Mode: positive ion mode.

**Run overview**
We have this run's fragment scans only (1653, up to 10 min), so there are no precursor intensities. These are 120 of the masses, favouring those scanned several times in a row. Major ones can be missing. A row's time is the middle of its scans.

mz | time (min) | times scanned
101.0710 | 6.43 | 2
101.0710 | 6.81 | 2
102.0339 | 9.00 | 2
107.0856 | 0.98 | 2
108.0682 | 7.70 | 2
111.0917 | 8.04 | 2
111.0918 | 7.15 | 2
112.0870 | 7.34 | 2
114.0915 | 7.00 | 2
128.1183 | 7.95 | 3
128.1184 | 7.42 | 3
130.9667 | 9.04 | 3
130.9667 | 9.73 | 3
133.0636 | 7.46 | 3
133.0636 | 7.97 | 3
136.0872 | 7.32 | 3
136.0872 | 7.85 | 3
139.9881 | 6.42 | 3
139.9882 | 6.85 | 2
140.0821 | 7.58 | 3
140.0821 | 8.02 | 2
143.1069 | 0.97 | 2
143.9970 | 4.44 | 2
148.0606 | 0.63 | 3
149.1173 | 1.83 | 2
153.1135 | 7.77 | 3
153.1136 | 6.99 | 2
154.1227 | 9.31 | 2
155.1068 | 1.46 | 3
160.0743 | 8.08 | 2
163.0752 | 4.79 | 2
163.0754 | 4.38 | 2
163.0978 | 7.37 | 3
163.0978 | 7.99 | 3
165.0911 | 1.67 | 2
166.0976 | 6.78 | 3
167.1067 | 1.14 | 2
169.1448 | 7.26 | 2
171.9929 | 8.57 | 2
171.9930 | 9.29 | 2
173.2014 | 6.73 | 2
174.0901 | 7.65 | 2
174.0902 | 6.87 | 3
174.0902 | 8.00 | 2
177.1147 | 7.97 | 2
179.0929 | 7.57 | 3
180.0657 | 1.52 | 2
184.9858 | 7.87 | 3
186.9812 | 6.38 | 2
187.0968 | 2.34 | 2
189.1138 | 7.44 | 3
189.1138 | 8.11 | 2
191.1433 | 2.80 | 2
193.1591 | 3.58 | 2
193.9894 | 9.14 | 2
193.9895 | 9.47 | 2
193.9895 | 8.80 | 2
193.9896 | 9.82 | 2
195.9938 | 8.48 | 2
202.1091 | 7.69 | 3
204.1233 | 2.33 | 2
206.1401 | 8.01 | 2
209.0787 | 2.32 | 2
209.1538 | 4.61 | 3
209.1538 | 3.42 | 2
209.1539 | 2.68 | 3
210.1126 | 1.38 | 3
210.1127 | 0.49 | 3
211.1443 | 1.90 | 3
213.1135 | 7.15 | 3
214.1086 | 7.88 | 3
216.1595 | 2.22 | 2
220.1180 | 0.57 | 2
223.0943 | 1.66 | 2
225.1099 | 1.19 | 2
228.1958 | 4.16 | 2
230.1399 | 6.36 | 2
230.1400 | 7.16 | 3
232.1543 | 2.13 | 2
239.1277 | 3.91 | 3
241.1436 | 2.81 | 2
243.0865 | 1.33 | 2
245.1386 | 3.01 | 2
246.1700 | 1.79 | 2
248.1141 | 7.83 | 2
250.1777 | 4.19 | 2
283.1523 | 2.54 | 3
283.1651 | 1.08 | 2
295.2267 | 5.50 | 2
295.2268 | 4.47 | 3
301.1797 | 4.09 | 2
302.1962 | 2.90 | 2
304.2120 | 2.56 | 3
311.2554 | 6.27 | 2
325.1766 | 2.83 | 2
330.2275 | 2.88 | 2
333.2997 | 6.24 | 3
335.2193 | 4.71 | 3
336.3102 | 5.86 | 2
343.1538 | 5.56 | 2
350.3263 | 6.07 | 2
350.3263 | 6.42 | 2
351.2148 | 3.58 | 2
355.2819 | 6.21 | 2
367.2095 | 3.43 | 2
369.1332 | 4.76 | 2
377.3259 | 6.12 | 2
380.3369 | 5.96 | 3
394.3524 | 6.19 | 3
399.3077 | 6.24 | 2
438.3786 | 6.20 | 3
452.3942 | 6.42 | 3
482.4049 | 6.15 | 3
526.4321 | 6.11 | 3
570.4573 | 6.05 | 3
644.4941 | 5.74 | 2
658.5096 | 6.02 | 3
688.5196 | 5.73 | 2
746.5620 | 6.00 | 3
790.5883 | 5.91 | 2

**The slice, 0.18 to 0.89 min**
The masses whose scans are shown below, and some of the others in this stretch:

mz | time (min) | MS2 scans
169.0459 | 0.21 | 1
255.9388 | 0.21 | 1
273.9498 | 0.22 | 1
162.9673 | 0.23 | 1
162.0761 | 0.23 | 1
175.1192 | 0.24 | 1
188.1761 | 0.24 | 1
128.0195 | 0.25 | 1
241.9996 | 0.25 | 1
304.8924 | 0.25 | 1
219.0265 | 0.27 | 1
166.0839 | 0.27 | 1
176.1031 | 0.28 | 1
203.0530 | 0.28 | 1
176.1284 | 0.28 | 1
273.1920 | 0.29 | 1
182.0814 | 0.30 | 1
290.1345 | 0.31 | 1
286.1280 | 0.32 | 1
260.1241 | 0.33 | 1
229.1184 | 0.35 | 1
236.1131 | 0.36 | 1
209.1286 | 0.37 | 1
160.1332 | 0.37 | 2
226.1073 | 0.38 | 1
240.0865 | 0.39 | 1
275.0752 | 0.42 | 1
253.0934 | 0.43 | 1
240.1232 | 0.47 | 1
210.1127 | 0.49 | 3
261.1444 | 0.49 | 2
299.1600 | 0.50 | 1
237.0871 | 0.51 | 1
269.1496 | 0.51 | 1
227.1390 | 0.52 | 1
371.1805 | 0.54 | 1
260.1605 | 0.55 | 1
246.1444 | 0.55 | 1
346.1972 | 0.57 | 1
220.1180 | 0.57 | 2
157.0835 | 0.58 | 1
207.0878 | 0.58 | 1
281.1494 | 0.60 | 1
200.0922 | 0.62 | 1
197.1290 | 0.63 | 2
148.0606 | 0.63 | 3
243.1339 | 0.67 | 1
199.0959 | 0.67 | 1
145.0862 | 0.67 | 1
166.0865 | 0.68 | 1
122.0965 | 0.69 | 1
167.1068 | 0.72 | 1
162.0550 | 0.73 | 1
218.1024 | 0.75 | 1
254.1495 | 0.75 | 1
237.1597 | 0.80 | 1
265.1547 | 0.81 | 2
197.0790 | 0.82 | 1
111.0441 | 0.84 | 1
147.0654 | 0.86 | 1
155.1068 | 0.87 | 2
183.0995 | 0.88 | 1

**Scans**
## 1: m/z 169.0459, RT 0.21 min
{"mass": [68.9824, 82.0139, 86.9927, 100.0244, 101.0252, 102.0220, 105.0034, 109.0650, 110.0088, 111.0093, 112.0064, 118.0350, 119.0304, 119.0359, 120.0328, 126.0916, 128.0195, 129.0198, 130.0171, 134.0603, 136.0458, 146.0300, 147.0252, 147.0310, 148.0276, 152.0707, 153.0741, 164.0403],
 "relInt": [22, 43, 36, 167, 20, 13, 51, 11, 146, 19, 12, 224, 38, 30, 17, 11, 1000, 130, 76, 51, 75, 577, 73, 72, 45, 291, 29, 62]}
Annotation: Reads as magnesium adduct ion (MgC5H9N2O3+). A better scan would help confirm this. (p = 0.91)

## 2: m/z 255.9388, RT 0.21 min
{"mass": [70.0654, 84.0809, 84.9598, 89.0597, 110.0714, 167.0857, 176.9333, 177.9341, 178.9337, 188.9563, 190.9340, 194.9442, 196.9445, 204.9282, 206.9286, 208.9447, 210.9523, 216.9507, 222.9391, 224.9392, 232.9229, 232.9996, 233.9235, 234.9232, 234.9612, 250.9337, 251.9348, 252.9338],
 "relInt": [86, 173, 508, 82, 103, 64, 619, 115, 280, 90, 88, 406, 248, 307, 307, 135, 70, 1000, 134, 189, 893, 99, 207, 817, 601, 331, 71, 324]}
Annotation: Likely inorganic or metal-containing ion. (p = 0.80)

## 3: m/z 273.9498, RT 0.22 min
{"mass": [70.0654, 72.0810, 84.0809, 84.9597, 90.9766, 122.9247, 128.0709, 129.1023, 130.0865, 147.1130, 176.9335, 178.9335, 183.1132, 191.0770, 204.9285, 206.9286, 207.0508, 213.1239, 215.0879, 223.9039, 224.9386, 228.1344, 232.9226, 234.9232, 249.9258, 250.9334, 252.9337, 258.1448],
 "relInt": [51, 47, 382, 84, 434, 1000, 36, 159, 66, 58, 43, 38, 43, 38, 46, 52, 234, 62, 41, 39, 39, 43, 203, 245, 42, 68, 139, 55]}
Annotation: Likely inorganic or metal-containing ion. A better scan would help confirm this. (p = 0.78)

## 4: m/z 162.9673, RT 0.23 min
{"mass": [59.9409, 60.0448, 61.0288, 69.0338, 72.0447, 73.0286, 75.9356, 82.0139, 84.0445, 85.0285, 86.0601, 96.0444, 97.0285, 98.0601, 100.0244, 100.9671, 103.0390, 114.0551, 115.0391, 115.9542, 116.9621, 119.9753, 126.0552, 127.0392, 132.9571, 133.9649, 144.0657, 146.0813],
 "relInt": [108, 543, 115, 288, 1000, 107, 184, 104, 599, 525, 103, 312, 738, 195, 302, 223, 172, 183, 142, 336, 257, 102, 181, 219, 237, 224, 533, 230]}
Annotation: Likely inorganic or metal-containing ion. A better scan would help confirm this. (p = 0.78)

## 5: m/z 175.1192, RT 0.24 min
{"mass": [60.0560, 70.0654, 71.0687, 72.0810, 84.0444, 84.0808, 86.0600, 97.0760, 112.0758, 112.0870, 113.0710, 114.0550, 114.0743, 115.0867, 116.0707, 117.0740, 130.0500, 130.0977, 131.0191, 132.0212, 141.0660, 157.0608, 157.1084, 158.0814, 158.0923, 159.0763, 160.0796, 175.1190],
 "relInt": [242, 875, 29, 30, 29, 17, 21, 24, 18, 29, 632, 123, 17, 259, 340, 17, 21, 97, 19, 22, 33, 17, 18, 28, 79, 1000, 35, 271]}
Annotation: [M+H]+ of C6H14N4O2, probably Arginine, NC(N)=NCCCC(N)C(=O)O. (p = 0.88). Class: Carboxylic acids and derivatives.
Candidates for C6H14N4O2 [M+H]+, with the chance of each:
  Arginine, NC(N)=NCCCC(N)C(=O)O, p=0.88
  other, p=0.12
Peak formulas, by exact mass:
  175.1190 = C6H15N4O2+ precursor
  158.0923 = C6H12N3O2+
  130.0977 = C5H12N3O+
  116.0707 = C5H10NO2+ (*CCCC(N)C(=O)O)
  115.0867 = C5H11N2O+
  114.0550 = C5H8NO2+
  113.0710 = C5H9N2O+
  70.0654 = C4H8N+

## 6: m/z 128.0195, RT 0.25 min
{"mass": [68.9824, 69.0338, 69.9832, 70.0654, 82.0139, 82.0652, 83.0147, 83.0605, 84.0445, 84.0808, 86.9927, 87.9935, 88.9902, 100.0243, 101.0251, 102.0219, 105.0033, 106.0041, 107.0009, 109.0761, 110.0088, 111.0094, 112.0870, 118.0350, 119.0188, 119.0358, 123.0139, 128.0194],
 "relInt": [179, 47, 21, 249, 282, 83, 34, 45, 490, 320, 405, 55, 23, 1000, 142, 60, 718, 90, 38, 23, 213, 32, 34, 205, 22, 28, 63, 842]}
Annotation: Reads as magnesium adduct ion (MgC3H6NO3+). (p = 0.73)

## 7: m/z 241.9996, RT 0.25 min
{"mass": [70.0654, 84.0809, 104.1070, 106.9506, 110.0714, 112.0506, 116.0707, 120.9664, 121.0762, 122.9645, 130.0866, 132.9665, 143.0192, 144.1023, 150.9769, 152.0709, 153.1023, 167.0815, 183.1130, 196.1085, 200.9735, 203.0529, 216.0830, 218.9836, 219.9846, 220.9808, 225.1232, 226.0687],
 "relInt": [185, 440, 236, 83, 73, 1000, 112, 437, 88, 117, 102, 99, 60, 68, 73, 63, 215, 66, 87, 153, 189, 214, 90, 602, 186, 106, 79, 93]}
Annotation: Likely inorganic or metal-containing ion. A better scan would help confirm this. (p = 0.78)

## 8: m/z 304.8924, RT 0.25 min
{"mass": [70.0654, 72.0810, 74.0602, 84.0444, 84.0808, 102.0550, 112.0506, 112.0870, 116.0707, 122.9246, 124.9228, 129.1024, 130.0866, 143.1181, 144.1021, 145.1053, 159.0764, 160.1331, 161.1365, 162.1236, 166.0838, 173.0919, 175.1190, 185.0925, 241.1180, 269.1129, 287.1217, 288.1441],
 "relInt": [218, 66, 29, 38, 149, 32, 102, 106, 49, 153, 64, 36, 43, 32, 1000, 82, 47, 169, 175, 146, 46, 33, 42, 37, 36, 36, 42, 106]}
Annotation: Fragments with one fitting formula: 84.0808 C5H10N+, 72.0810 C4H10N+, 70.0654 C4H8N+. Possible markers: 70.0654 (proline immonium). No confident formula. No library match.

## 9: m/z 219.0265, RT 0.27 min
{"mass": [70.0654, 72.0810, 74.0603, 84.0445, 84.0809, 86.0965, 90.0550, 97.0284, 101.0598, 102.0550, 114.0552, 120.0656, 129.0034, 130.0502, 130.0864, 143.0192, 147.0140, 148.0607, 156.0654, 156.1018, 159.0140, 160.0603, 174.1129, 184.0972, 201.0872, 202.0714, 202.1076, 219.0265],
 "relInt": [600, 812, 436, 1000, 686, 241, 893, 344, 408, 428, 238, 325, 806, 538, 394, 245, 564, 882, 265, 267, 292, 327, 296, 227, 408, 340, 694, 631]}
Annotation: Fragments with one fitting formula: 130.0502 C5H8NO3+, 114.0552 C5H8NO2+, 102.0550 C4H8NO2+, 97.0284 C5H5O2+, 90.0550 C3H8NO2+, 84.0445 C4H6NO+, 74.0603 C3H8NO+, 70.0654 C4H8N+. Possible markers: 84.0445 (glutamate or glutamine fragment), 70.0654 (proline immonium). No confident formula. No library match.

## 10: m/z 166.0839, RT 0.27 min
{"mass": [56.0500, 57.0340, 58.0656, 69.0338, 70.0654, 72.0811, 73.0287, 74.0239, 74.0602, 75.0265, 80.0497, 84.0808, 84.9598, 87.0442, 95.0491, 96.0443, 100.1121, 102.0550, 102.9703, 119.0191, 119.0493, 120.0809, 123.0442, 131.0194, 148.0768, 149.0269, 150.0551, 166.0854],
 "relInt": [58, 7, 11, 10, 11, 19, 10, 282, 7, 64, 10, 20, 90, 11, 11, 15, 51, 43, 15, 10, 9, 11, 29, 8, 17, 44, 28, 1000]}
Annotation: C7H13NNaO2+; most likely C7H13NO2 as [M+Na]+. No structure assigned. Another ion of the same compound would help confirm this. (p = 0.79).
Peak formulas, by exact mass:
  166.0854 = C7H13NNaO2+ precursor
  102.0550 = C4H8NO2+
  96.0443 = C5H6NO+
  84.0808 = C5H10N+
  74.0239 = C2H4NO2+
  72.0811 = C4H10N+
  58.0656 = C3H8N+
  56.0500 = C3H6N+

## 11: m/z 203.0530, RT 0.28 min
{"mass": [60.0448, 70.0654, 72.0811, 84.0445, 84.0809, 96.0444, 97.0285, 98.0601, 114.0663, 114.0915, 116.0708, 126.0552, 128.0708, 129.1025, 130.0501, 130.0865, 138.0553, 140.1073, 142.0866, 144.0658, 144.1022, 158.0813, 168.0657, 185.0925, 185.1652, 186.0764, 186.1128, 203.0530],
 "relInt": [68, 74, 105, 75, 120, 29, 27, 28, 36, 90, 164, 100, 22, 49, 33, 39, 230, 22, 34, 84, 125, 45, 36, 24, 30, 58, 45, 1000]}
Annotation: Fragments with one fitting formula: 138.0553 C7H8NO2+, 130.0501 C5H8NO3+, 126.0552 C6H8NO2+, 98.0601 C5H8NO+, 96.0444 C5H6NO+, 84.0445 C4H6NO+, 60.0448 C2H6NO+. Possible markers: 84.0445 (glutamate or glutamine fragment). No confident formula. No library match.

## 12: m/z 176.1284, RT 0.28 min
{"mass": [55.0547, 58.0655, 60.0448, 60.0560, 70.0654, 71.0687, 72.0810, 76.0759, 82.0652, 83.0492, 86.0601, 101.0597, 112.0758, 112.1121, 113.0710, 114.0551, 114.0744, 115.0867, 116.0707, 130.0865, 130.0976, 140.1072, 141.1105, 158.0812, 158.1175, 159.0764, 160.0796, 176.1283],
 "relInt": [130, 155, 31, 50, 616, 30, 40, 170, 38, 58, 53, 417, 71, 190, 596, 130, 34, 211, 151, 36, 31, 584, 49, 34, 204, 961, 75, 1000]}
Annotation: C8H18NO3+; most likely C8H17NO3 as [M+H]+. No structure assigned. (p = 0.99).
Candidates for C8H17NO3 [M+H]+, with the chance of each:
  5-(2-hydroxypropylamino)pentanoic acid, CC(O)CNCCCCC(=O)O, p=0.24
  5-(3-hydroxypropylamino)pentanoic acid, O=C(O)CCCCNCCCO, p=0.04
  other, p=0.72
Peak formulas, by exact mass:
  176.1283 = C8H18NO3+ precursor
  158.1175 = C8H16NO2+
  140.1072 = C8H14NO+
  116.0707 = C5H10NO2+
  114.0551 = C5H8NO2+
  112.1121 = C7H14N+
  112.0758 = C6H10NO+
  101.0597 = C5H9O2+
  86.0601 = C4H8NO+
  83.0492 = C5H7O+
  76.0759 = C3H10NO+
  72.0810 = C4H10N+
  70.0654 = C4H8N+
  58.0655 = C3H8N+
  55.0547 = C4H7+

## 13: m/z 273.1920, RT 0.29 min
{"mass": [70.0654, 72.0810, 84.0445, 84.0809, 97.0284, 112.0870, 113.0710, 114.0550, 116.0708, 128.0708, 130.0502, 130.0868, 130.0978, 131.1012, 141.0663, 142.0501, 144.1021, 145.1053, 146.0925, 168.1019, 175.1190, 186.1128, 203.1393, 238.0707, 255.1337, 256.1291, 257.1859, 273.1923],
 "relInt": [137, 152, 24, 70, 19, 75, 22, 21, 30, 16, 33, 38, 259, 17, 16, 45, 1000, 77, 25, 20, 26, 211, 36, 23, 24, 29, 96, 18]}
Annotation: Composition C12H25N4O3+; not identified further. (p = 0.99). Class: Carboxylic acids and derivatives.
Peak formulas, by exact mass:
  273.1923 = C12H25N4O3+ precursor
  186.1128 = C9H16NO3+
  144.1021 = C7H14NO2+
  142.0501 = C6H8NO3+
  130.0978 = C5H12N3O+
  112.0870 = C5H10N3+
  84.0809 = C5H10N+
  72.0810 = C4H10N+
  70.0654 = C4H8N+

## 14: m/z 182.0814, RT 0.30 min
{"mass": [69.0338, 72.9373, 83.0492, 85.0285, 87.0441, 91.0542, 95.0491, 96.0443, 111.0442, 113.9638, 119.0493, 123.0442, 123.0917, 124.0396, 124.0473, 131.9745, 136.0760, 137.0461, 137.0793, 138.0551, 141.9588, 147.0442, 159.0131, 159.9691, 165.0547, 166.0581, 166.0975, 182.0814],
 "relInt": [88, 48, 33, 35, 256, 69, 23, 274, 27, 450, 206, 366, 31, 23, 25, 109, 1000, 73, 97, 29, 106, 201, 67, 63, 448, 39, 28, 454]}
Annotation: Tentatively Tyrosine, NC(Cc1ccc(O)cc1)C(=O)O (C9H11NO3, [M+H]+). (p = 0.68).
Candidates for C9H11NO3 [M+H]+, with the chance of each:
  Tyrosine, NC(Cc1ccc(O)cc1)C(=O)O, p=0.68
  other, p=0.32
Peak formulas, by exact mass:
  182.0814 = C9H12NO3+ precursor
  165.0547 = C9H9O3+
  147.0442 = C9H7O2+
  136.0760 = C8H10NO+
  123.0442 = C7H7O2+
  119.0493 = C8H7O+
  96.0443 = C5H6NO+
  91.0542 = C7H7+
  87.0441 = C4H7O2+
  69.0338 = C4H5O+

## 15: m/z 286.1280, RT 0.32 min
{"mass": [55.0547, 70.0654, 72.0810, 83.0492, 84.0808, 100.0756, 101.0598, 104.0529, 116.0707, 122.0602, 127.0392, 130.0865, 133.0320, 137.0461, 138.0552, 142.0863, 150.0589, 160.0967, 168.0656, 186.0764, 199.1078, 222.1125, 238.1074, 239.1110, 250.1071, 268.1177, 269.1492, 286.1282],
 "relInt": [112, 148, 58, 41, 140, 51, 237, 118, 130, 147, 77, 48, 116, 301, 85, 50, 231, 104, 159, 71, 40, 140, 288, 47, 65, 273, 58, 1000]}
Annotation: Precursor loses H2O to 268.1177, 2 H2O to 250.1071, CH2O2 + H2O to 222.1125, C8H13NO5 to 83.0492. Fragments with one fitting formula: 168.0656 C8H10NO3+, 160.0967 C7H14NO3+, 142.0863 C7H12NO2+, 138.0552 C7H8NO2+, 137.0461 C5H5N4O+, 130.0865 C6H12NO2+, 127.0392 C6H7O3+, 122.0602 C7H8NO+, 116.0707 C5H10NO2+, 101.0598 C5H9O2+, 100.0756 C5H10NO+, 84.0808 C5H10N+, 83.0492 C5H7O+, 72.0810 C4H10N+, 70.0654 C4H8N+, 55.0547 C4H7+. Possible markers: 84.0808 (lysine or pipecolate immonium), 70.0654 (proline immonium). No confident formula. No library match.

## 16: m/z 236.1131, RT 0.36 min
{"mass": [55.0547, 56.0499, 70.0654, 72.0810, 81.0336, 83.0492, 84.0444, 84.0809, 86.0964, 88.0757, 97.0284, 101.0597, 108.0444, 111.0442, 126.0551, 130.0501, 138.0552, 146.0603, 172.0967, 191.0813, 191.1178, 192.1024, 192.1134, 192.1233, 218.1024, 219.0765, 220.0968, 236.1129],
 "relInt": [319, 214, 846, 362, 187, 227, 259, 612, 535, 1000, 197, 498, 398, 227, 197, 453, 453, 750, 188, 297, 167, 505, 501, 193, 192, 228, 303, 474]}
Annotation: C9H18NO6+; most likely C9H17NO6 as [M+H]+. No structure assigned. (p = 0.92).
Candidates for C9H17NO6 [M+H]+, with the chance of each:
  O=C(O)CCCC(NCC(O)CO)C(=O)O, p=0.07
  CC(NC(CCCC(=O)O)C(=O)O)C(O)O, p=0.03
  other, p=0.90
Peak formulas, by exact mass:
  236.1129 = C9H18NO6+ precursor
  218.1024 = C9H16NO5+
  192.1233 = C8H18NO4+
  172.0967 = C8H14NO3+
  146.0603 = C9H8NO+
  138.0552 = C7H8NO2+
  130.0501 = C5H8NO3+
  126.0551 = C6H8NO2+
  111.0442 = C6H7O2+
  108.0444 = C6H6NO+
  101.0597 = C5H9O2+
  97.0284 = C5H5O2+
  88.0757 = C4H10NO+
  86.0964 = C5H12N+
  84.0809 = C5H10N+
  84.0444 = C4H6NO+
  83.0492 = C5H7O+
  81.0336 = C5H5O+
  72.0810 = C4H10N+
  70.0654 = C4H8N+
  56.0499 = C3H6N+
  55.0547 = C4H7+

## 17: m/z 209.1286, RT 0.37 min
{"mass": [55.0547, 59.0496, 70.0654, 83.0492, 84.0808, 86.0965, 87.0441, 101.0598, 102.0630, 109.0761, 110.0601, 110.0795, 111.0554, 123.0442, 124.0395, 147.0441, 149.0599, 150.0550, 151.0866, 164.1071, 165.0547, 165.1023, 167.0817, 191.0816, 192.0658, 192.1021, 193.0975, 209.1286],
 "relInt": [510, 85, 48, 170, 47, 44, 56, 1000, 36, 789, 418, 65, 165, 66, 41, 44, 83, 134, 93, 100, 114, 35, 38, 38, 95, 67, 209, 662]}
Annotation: Ion formula probably C11H17N2O2+. (p = 0.81).
Peak formulas, by exact mass:
  209.1286 = C11H17N2O2+ precursor
  193.0975 = C10H13N2O2+
  192.1021 = C11H14NO2+
  164.1071 = C10H14NO+
  151.0866 = C8H11N2O+
  150.0550 = C8H8NO2+
  149.0599 = C9H9O2+
  124.0395 = C6H6NO2+
  123.0442 = C7H7O2+
  111.0554 = C5H7N2O+
  110.0601 = C6H8NO+
  109.0761 = C6H9N2+
  101.0598 = C5H9O2+
  87.0441 = C4H7O2+
  86.0965 = C5H12N+
  84.0808 = C5H10N+
  83.0492 = C5H7O+
  70.0654 = C4H8N+
  59.0496 = C3H7O+
  55.0547 = C4H7+

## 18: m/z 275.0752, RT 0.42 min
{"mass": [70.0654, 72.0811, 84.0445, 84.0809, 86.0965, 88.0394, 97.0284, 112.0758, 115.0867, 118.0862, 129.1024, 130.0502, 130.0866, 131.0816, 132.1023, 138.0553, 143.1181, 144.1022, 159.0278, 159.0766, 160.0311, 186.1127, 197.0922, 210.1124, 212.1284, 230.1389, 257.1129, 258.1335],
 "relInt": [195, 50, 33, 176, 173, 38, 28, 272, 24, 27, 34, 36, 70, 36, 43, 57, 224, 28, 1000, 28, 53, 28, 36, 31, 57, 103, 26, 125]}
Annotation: C10H12N4NaO4+; most likely C10H12N4O4 as [M+Na]+. No structure assigned. (p = 0.91).
Candidates for C10H12N4O4 [M+Na]+, with the chance of each:
  Deoxyinosine, O=c1[nH]cnc2c1ncn2C1CC(O)C(CO)O1, p=0.27
  other, p=0.73
Peak formulas, by exact mass:
  159.0278 = C5H4N4NaO+
  138.0553 = C7H8NO2+
  112.0758 = C6H10NO+
  84.0809 = C5H10N+
  72.0811 = C4H10N+
  70.0654 = C4H8N+

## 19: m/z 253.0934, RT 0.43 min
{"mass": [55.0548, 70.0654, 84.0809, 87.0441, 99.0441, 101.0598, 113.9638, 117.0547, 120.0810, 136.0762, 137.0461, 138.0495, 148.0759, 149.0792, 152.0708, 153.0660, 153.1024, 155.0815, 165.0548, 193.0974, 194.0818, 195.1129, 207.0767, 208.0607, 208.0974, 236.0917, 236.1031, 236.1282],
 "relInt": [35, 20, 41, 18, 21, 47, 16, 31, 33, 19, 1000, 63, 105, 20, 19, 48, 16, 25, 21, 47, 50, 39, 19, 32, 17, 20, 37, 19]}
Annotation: Appears at about the same time as scan 18, and together they fit one molecule, C10H12N4O4, as [M+Na]+ there and [M+H]+ here. Likely Deoxyinosine, O=c1[nH]cnc2c1ncn2C1CC(O)C(CO)O1 or a close isomer (C10H12N4O4, [M+H]+). (p = 0.71). Class: Purine nucleosides.
Candidates for C10H12N4O4 [M+H]+, with the chance of each:
  Deoxyinosine, O=c1[nH]cnc2c1ncn2C1CC(O)C(CO)O1, p=0.36
  other, p=0.64
Peak formulas, by exact mass:
  153.0660 = C7H9N2O2+
  148.0759 = C9H10NO+
  137.0461 = C5H5N4O+
  101.0598 = C5H9O2+
  84.0809 = C5H10N+

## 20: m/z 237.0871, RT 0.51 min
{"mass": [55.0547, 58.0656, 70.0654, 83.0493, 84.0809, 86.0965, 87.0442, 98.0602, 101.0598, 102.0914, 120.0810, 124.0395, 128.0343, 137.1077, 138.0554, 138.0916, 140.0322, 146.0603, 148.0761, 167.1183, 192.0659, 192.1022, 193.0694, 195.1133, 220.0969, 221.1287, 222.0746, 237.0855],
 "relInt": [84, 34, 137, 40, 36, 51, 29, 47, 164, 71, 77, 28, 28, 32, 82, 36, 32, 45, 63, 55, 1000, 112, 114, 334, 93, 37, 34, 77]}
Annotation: Composition C11H13N2O4+; not identified further. (p = 0.98).
Peak formulas, by exact mass:
  237.0855 = C11H13N2O4+ precursor
  192.0659 = C10H10NO3+
  148.0761 = C9H10NO+
  146.0603 = C9H8NO+
  138.0554 = C7H8NO2+
  120.0810 = C8H10N+
  101.0598 = C5H9O2+
  98.0602 = C5H8NO+
  70.0654 = C4H8N+
  55.0547 = C4H7+

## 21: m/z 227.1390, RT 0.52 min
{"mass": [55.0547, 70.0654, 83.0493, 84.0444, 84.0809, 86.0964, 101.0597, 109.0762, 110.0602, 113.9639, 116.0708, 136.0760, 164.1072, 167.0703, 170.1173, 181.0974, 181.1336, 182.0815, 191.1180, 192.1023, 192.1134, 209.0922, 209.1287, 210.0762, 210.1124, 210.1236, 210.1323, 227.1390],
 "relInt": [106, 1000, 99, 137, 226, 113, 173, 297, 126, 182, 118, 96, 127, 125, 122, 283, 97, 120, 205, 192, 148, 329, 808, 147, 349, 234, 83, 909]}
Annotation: C11H19N2O3+; most likely C11H18N2O3 as [M+H]+. No structure assigned. (p = 0.84).
Peak formulas, by exact mass:
  227.1390 = C11H19N2O3+ precursor
  210.1124 = C11H16NO3+
  209.1287 = C11H17N2O2+
  192.1023 = C11H14NO2+
  191.1180 = C11H15N2O+
  182.0815 = C9H12NO3+
  181.1336 = C10H17N2O+
  181.0974 = C9H13N2O2+
  170.1173 = C9H16NO2+
  167.0703 = C9H11O3+
  164.1072 = C10H14NO+
  136.0760 = C8H10NO+
  116.0708 = C5H10NO2+
  110.0602 = C6H8NO+
  109.0762 = C6H9N2+
  101.0597 = C5H9O2+
  86.0964 = C5H12N+
  84.0809 = C5H10N+
  84.0444 = C4H6NO+
  83.0493 = C5H7O+
  70.0654 = C4H8N+
  55.0547 = C4H7+

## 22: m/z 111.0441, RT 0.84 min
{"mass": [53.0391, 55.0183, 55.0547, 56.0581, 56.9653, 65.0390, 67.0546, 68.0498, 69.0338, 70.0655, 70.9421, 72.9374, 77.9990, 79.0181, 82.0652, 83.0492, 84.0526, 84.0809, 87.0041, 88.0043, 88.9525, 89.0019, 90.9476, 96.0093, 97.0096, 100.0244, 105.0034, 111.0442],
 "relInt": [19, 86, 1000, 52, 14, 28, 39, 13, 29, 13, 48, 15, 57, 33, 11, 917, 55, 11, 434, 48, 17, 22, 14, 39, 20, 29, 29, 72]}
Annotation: Composition C6H7O2+; not identified further. Possibly formed in the source. (p = 0.96).
Peak formulas, by exact mass:
  111.0442 = C6H7O2+ precursor
  83.0492 = C5H7O+
  55.0547 = C4H7+
  55.0183 = C3H3O+

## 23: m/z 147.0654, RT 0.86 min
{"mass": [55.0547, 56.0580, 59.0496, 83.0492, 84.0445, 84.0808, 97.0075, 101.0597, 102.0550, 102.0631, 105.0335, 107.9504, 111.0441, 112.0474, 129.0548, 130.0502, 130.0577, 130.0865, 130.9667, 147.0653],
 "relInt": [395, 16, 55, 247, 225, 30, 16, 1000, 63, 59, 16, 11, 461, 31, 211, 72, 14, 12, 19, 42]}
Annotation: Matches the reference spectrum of adipic acid. Formula C6H10O4, ion [M+H]+, structure O=C(O)CCCCC(=O)O. Compound class: Lipids and lipid-like molecules / Fatty Acyls.
Peak formulas, by exact mass:
  147.0653 = C6H11O4+ precursor
  129.0548 = C6H9O3+
  111.0441 = C6H7O2+
  101.0597 = C5H9O2+
  83.0492 = C5H7O+
  59.0496 = C3H7O+
  55.0547 = C4H7+

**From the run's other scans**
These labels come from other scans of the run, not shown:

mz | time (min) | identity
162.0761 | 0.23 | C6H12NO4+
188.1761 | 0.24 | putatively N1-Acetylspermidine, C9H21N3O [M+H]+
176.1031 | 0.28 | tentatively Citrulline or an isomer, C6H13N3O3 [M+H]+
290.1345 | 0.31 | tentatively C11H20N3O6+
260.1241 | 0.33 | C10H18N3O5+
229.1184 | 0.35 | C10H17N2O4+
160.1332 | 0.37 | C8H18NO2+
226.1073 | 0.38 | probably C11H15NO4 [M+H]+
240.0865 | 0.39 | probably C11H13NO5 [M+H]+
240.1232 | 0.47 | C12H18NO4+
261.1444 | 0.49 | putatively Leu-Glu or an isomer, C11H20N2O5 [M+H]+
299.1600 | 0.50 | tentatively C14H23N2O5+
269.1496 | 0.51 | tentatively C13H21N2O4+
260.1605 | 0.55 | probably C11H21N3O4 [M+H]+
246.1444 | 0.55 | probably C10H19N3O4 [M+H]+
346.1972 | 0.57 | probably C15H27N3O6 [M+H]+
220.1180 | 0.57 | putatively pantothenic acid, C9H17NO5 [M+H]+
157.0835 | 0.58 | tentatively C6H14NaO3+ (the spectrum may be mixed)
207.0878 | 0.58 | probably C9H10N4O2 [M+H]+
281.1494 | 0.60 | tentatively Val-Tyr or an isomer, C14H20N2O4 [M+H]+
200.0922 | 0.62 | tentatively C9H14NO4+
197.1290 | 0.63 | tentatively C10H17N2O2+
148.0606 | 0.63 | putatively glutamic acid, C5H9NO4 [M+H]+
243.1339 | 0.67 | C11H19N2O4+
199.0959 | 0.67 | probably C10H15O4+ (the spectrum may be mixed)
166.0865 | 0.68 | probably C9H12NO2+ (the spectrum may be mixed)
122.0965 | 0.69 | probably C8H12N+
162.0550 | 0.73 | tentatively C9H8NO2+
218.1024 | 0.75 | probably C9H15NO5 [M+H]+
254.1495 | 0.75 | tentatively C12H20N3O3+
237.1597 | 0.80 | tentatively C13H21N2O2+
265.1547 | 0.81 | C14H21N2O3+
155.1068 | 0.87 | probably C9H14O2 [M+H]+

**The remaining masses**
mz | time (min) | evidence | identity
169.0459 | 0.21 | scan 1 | probably a magnesium adduct ion
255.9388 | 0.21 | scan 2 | probably an inorganic or metal-containing ion
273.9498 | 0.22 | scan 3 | probably an inorganic or metal-containing ion
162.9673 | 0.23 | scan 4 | probably an inorganic or metal-containing ion
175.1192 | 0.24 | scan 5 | likely Arginine, C6H14N4O2 [M+H]+
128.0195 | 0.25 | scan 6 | probably a magnesium adduct ion
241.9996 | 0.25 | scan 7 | probably an inorganic or metal-containing ion
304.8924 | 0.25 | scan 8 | no label
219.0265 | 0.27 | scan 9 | no label
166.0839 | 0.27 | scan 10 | probably C7H13NO2 [M+Na]+
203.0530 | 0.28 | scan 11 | no label
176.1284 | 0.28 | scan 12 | probably C8H17NO3 [M+H]+
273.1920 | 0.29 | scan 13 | C12H25N4O3+
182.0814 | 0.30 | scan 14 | tentatively Tyrosine, C9H11NO3 [M+H]+
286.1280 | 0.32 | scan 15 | no label
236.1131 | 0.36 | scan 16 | probably C9H17NO6 [M+H]+
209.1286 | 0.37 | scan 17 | tentatively C11H17N2O2+
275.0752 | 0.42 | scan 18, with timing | probably [M+Na]+ of the molecule that gives 253.0934 (likely Deoxyinosine or an isomer)
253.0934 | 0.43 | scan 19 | likely Deoxyinosine or an isomer, C10H12N4O4 [M+H]+
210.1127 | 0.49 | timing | probably [M+H-NH3]+ of the molecule that gives 227.1390 (C11H18N2O3)
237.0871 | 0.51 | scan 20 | C11H13N2O4+
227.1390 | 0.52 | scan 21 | probably C11H18N2O3 [M+H]+
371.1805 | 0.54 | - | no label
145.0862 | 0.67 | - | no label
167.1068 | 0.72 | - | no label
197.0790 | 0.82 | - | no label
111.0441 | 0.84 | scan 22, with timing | probably [M+H-2H2O]+ of the molecule that gives 147.0654 (putatively adipic acid)
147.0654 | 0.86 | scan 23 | putatively adipic acid, C6H10O4 [M+H]+
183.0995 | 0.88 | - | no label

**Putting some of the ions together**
- At 0.43 min, 2 masses probably come from one molecule, likely Deoxyinosine or an isomer (C10H12N4O4): 253.0934 [M+H]+ and 275.0752 [M+Na]+.
- At 0.52 min, 2 masses probably come from one molecule, C11H18N2O3: 227.1390 [M+H]+ and 210.1127 [M+H-NH3]+.
- At 0.86 min, 2 masses probably come from one molecule, putatively adipic acid (C6H10O4): 147.0654 [M+H]+ and 111.0441 [M+H-2H2O]+.